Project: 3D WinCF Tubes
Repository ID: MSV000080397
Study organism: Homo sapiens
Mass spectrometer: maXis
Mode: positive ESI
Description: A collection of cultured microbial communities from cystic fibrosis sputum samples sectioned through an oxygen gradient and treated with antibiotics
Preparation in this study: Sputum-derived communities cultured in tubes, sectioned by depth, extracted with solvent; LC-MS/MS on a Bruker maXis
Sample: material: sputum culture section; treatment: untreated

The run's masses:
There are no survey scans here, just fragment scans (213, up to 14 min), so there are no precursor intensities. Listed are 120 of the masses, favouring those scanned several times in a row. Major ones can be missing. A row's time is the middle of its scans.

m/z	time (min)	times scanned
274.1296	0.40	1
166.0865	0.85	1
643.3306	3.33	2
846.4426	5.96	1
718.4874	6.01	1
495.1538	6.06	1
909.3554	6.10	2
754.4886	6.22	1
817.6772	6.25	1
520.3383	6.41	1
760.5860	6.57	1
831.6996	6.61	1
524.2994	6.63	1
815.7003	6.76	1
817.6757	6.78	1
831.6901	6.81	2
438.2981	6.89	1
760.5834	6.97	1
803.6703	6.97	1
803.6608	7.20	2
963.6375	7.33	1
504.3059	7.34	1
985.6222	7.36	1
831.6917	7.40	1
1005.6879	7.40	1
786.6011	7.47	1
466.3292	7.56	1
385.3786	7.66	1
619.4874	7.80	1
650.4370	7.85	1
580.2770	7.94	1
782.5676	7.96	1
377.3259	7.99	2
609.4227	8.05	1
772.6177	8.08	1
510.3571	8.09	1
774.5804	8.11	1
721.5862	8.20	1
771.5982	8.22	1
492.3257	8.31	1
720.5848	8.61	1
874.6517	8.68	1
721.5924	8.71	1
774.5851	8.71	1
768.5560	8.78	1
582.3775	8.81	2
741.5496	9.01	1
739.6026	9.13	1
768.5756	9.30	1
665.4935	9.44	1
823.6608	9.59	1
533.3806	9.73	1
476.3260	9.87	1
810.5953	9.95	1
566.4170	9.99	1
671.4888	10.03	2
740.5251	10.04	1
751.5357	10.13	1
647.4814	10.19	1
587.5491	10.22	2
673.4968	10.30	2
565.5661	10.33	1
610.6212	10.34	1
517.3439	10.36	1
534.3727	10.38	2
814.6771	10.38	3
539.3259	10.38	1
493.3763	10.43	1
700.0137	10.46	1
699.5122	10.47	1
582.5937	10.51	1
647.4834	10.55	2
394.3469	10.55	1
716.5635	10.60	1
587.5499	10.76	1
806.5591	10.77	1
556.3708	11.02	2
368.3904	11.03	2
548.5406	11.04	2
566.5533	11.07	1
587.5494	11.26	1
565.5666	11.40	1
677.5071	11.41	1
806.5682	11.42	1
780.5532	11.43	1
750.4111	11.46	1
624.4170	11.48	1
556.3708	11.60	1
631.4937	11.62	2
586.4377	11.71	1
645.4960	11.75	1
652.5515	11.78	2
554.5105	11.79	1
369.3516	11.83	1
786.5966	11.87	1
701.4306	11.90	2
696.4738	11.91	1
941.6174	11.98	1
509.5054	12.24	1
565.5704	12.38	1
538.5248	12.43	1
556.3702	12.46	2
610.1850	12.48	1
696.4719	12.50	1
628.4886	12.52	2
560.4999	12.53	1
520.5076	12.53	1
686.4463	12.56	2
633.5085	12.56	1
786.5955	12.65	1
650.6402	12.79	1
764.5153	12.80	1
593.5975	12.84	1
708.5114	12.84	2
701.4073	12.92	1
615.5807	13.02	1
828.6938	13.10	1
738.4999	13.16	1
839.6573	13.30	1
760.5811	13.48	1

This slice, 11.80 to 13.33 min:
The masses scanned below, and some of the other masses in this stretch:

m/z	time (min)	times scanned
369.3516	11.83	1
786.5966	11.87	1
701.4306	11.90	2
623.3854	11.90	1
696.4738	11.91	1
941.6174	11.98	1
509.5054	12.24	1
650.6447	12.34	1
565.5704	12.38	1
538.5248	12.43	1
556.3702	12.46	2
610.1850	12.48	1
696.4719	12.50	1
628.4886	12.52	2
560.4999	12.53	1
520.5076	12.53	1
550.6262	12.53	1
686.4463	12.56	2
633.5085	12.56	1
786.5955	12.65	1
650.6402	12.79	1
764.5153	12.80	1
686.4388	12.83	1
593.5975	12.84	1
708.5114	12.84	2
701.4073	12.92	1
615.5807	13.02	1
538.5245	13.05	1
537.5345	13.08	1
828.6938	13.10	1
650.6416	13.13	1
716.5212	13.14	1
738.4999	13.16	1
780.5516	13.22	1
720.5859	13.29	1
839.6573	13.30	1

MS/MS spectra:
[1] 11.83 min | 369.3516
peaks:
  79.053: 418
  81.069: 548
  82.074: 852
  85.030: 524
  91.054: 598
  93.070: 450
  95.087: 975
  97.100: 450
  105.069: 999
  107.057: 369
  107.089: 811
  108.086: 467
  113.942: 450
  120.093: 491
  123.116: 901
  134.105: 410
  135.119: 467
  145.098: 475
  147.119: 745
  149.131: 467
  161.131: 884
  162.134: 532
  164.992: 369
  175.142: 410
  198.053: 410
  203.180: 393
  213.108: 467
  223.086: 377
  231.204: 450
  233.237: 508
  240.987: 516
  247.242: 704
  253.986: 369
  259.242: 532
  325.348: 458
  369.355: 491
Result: Tentative composition C27H45+.

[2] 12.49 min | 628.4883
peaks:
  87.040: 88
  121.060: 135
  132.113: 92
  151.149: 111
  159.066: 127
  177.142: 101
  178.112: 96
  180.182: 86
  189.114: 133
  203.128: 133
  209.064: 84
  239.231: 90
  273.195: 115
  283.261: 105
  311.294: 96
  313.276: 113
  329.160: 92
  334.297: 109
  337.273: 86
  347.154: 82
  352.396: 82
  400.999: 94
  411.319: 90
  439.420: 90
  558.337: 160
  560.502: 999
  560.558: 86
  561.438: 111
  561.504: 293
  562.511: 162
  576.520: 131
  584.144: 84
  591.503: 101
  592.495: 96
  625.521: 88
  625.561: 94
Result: Small ions: 151.149 C11H19+, 132.113 C5H14N3O+.

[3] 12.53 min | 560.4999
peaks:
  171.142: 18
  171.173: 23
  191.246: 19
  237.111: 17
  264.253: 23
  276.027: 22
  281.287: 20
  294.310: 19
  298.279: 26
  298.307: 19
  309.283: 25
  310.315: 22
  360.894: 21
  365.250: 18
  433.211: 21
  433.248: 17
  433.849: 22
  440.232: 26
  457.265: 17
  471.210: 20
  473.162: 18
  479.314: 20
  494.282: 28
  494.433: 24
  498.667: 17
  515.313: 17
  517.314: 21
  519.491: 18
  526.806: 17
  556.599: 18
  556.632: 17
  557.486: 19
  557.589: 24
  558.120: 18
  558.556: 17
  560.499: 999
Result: Ion formula C34H67NNaO3+; adduct and structure open. This ion alone may not settle the call.

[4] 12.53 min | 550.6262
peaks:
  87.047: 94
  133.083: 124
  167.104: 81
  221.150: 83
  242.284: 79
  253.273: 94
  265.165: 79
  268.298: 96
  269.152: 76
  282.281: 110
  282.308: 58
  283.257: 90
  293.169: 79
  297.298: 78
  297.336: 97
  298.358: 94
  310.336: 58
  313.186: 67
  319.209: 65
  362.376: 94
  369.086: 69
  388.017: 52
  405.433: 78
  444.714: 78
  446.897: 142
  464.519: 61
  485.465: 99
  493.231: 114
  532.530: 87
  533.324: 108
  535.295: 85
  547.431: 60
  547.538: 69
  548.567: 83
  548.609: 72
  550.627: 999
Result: Tentative composition C38H80N+. A better scan would help confirm this.

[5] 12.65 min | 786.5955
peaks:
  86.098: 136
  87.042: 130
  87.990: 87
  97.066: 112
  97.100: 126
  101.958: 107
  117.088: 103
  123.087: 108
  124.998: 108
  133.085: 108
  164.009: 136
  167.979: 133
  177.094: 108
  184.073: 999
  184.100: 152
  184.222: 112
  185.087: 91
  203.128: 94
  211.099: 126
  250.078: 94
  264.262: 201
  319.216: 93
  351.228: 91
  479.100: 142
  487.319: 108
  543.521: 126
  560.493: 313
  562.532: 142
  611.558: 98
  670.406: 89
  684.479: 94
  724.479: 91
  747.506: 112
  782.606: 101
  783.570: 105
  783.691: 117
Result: Tentative composition C44H85NO8P+.
Peak assignments:
  m/z 97.100 C7H13+
  m/z 164.009 C4H7NO4P+
  m/z 203.128 C10H19O4+
  m/z 487.319 C26H48O6P+
  m/z 562.532 C33H73NO3P+
  m/z 611.558 C38H75O5+ (loss of C6H10NO3P)

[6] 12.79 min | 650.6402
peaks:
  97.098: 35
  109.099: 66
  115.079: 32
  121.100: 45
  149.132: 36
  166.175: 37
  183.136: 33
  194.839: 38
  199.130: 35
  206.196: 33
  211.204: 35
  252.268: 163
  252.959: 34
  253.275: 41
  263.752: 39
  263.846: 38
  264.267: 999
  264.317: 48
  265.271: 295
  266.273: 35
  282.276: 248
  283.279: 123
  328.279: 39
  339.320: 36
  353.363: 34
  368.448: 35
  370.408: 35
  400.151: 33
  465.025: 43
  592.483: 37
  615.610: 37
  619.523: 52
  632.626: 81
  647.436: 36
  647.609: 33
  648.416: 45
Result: C42H84NO3+; most likely C42H83NO3 as [M+H]+. No structure assigned. A better scan would help confirm this.
Peak assignments:
  m/z 121.100 C9H13+
  m/z 252.268 C17H34N+
  m/z 264.267 C18H34N+
  m/z 282.276 C18H36NO+

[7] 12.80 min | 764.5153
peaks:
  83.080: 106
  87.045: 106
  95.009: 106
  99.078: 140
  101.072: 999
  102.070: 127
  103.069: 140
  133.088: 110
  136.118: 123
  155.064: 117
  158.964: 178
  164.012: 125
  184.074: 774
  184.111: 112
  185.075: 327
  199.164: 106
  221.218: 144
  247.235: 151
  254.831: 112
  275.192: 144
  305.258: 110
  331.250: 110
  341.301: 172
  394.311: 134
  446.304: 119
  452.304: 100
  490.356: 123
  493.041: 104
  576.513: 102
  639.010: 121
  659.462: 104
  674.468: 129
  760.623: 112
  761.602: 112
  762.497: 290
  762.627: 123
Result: Tentative composition C43H75NO8P+. A better scan would help confirm this.

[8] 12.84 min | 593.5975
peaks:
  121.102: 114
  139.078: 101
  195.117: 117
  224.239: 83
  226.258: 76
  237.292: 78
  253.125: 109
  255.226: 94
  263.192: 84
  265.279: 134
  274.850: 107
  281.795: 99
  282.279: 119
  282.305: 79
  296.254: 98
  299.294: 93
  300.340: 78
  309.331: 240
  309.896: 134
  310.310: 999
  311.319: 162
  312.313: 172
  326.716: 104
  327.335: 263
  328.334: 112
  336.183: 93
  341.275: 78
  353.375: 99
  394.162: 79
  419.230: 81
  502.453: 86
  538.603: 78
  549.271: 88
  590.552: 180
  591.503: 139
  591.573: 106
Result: Tentative composition C38H77N2O2+.
Structure candidates for C38H76N2O2 [M+H]+, most likely first:
  0.38 CCCCCCCCCCCCCCCCCC(=O)NCCNC(=O)CCCCCCCCCCCCCCCCC
  0.09 CC(C)CCCCCCCCCCCCCCC(=O)NCCNC(=O)CCCCCCCCCCCCCCC(C)C
  0.53 other
Peak assignments:
  m/z 121.102 C9H13+
  m/z 282.279 C18H36NO+
  m/z 299.294 C19H39O2+
  m/z 310.310 C20H40NO+
  m/z 327.335 C20H43N2O+
  m/z 353.375 C24H49O+

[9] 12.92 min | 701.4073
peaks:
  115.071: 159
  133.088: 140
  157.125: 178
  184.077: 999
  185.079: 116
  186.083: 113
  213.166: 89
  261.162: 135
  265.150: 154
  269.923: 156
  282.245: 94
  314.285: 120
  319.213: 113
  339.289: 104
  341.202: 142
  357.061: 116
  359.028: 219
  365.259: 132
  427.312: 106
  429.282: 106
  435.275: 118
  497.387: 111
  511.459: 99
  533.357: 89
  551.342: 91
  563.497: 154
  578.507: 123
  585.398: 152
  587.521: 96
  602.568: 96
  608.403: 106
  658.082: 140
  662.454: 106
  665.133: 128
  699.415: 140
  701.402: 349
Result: Tentative composition C42H63KO4P+. This ion alone may not settle the call.

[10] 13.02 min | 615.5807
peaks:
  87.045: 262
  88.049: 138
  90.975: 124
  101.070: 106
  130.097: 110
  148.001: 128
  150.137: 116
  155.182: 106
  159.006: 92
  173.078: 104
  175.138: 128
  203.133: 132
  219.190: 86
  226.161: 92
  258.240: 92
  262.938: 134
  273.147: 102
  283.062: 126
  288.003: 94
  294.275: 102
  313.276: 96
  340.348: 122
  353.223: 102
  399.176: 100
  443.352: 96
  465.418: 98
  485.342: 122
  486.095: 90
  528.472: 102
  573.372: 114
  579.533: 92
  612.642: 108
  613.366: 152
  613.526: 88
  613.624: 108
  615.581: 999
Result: Tentative composition C38H76N2NaO2+. This ion alone may not settle the call.

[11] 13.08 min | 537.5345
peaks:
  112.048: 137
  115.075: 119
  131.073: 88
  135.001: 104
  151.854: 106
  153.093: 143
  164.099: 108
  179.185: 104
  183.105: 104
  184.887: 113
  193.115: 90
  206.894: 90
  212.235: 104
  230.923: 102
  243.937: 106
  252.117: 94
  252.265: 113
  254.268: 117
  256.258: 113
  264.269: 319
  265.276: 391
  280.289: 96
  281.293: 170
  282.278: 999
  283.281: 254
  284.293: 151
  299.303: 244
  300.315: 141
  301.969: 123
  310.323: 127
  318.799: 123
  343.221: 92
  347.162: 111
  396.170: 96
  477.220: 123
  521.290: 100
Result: Tentative composition C34H69N2O2+. A better scan would help confirm this.
Structure candidates for C34H68N2O2 [M+H]+, most likely first:
  0.24 N-[2-(hexadecanoylamino)ethyl]hexadecanamide, CCCCCCCCCCCCCCCC(=O)NCCNC(=O)CCCCCCCCCCCCCCC
  0.03 2-hexyl-N-[2-(2-hexyldecanoylamino)ethyl]decanamide, CCCCCCCCC(CCCCCC)C(=O)NCCNC(=O)C(CCCCCC)CCCCCCCC
  0.73 other
Peak assignments:
  m/z 115.075 C6H11O2+
  m/z 212.235 C14H30N+
  m/z 264.269 C18H34N+
  m/z 281.293 C18H37N2+
  m/z 282.278 C18H36NO+
  m/z 284.293 C18H38NO+
  m/z 299.303 C18H39N2O+

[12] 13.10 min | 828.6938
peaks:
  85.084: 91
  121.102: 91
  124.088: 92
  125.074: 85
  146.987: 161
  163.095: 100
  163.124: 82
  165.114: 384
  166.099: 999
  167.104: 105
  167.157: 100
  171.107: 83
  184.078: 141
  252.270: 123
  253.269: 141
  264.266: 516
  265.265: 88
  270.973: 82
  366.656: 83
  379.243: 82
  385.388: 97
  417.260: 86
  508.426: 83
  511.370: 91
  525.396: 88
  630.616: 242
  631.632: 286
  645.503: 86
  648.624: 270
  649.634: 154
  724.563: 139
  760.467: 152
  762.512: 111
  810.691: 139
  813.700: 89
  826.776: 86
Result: Probably HexCer 42:1;O3, C48H93NO9, as [M+H]+.
Peak assignments:
  m/z 121.102 C9H13+
  m/z 163.095 C7H15O4+
  m/z 264.266 C18H34N+
  m/z 417.260 C25H37O5+
  m/z 525.396 C27H57O9+
  m/z 630.616 C42H80NO2+ (loss of C6H14O7)
  m/z 631.632 C43H83O2+ (loss of C5H11NO7)
  m/z 648.624 C42H82NO3+ (loss of C6H12O6)

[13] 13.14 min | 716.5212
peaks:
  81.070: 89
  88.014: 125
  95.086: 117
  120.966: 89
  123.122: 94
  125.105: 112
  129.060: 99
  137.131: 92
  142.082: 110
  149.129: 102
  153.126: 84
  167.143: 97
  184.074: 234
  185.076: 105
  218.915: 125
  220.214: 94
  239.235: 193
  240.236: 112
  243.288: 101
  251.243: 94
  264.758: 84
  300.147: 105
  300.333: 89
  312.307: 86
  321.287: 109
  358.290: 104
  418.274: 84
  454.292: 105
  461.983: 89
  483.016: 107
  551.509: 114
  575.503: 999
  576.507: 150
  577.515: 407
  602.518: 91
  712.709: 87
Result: Tentative composition C39H75NO8P+.
Peak assignments:
  m/z 81.070 C6H9+
  m/z 95.086 C7H11+
  m/z 137.131 C10H17+
  m/z 153.126 C10H17O+
  m/z 167.143 C11H19O+
  m/z 239.235 C16H31O+
  m/z 418.274 C21H41NO5P+
  m/z 454.292 C21H45NO7P+
  m/z 575.503 C37H67O4+ (loss of C2H8NO4P)
  m/z 577.515 C37H69O4+ (loss of C2H6NO4P)

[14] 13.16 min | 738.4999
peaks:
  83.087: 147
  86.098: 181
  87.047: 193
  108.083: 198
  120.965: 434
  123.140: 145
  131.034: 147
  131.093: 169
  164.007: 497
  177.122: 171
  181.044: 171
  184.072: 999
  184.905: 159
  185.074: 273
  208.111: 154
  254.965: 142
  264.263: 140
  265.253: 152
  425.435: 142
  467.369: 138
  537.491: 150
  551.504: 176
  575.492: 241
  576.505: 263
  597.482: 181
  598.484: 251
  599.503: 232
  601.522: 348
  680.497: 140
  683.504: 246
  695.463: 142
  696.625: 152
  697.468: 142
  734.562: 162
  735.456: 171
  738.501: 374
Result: Tentative composition C39H74NNaO8P+. A better scan would help confirm this.
Peak assignments:
  m/z 131.034 C5H7O4+
  m/z 164.007 C2H8NNaO4P+
  m/z 264.263 C16H35NNa+
  m/z 265.253 C18H33O+
  m/z 425.435 C28H57O2+
  m/z 597.482 C37H66NaO4+ (loss of C2H8NO4P)
  m/z 598.484 C38H64NO4+
  m/z 683.504 C39H72O7P+ (loss of H2NNaO)
  m/z 695.463 C37H69NaO8P+ (loss of C2H5N)
  m/z 738.501 C39H74NNaO8P+ (precursor)

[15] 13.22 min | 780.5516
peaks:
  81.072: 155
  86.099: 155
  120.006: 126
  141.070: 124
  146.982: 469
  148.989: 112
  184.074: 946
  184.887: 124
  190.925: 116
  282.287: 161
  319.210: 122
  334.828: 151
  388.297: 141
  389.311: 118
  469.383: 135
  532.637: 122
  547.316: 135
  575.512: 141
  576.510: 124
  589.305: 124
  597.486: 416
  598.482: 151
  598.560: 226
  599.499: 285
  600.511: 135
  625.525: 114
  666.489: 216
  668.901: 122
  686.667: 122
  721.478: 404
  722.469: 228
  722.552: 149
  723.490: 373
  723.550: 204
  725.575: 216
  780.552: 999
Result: Probably PC 36:5, C44H78NO8P, as [M+H]+.
Peak assignments:
  m/z 141.070 C11H9+
  m/z 469.383 C28H53O5+
  m/z 599.499 C39H67O4+ (loss of C5H12NO4P)
  m/z 721.478 C41H70O8P+ (loss of C3H9N)
  m/z 722.469 C40H69NO8P+ (loss of C4H10)
  m/z 723.490 C41H72O8P+ (loss of C3H7N)
  m/z 780.552 C44H79NO8P+ (precursor)

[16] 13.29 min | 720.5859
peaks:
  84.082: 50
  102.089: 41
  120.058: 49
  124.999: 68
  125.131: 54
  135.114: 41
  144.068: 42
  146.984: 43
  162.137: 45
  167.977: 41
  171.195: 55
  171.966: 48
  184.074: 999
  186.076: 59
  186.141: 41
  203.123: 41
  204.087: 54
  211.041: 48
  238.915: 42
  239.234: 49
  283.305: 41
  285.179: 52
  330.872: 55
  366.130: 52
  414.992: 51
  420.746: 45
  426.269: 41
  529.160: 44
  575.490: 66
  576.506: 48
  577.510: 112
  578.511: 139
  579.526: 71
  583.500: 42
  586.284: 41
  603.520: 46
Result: Probably PC O-32:0, C40H82NO7P, as [M+H]+.
Peak assignments:
  m/z 84.082 C5H10N+
  m/z 124.999 C2H6O4P+
  m/z 125.131 C9H17+
  m/z 146.984 C4H4O4P+
  m/z 239.234 C16H31O+
  m/z 576.506 C33H71NO4P+ (loss of C7H12O3)

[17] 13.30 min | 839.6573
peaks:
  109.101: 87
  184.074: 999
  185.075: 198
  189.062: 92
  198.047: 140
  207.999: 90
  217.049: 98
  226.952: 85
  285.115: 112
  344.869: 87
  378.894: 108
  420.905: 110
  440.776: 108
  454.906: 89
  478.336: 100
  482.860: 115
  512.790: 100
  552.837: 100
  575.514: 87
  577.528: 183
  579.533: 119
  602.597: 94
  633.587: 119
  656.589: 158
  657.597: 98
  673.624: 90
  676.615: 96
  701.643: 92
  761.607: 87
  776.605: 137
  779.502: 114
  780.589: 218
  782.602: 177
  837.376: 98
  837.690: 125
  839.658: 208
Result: Tentatively the lipid PC O-40:5 (C48H88NO7P, [M+NH4]+). A better scan would help confirm this.
Peak assignments:
  m/z 109.101 C8H13+
  m/z 189.062 C3H14N2O5P+
  m/z 207.999 C5H7NO6P+
  m/z 217.049 C12H9O4+
  m/z 780.589 C45H83NO7P+ (loss of C3H9N)
  m/z 782.602 C45H85NO7P+ (loss of C3H7N)
  m/z 839.658 C48H92N2O7P+ (precursor)

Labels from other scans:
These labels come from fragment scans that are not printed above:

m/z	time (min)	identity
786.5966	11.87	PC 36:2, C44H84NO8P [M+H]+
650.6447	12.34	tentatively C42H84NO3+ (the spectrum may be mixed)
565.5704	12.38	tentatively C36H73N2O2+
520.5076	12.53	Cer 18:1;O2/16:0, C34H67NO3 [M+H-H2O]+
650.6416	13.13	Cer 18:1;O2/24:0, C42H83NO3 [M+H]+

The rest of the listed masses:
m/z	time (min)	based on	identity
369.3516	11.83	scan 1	tentatively C27H45+
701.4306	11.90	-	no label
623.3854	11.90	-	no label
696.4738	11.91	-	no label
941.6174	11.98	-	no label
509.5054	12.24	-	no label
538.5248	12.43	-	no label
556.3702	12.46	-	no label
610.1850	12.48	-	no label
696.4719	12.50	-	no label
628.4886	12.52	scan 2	no label
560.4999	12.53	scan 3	probably C34H67NNaO3+
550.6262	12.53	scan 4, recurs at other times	tentatively C38H80N+ (perhaps background, or a peak's tail)
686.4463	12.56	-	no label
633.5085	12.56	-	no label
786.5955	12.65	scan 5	tentatively C44H85NO8P+
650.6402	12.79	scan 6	probably C42H83NO3 [M+H]+
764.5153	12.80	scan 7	tentatively C43H75NO8P+
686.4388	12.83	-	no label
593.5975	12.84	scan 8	tentatively C38H77N2O2+
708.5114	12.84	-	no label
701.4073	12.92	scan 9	tentatively C42H63KO4P+
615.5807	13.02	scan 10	tentatively C38H76N2NaO2+
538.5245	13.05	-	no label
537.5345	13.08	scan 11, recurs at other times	tentatively C34H69N2O2+ (perhaps background, or a peak's tail)
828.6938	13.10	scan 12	likely HexCer 42:1;O3, C48H93NO9 [M+H]+
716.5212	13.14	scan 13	tentatively C39H75NO8P+
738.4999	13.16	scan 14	tentatively C39H74NNaO8P+
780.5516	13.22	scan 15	likely PC 36:5, C44H78NO8P [M+H]+
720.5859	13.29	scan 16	likely PC O-32:0, C40H82NO7P [M+H]+
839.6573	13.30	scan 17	tentatively PC O-40:5, C48H88NO7P [M+NH4]+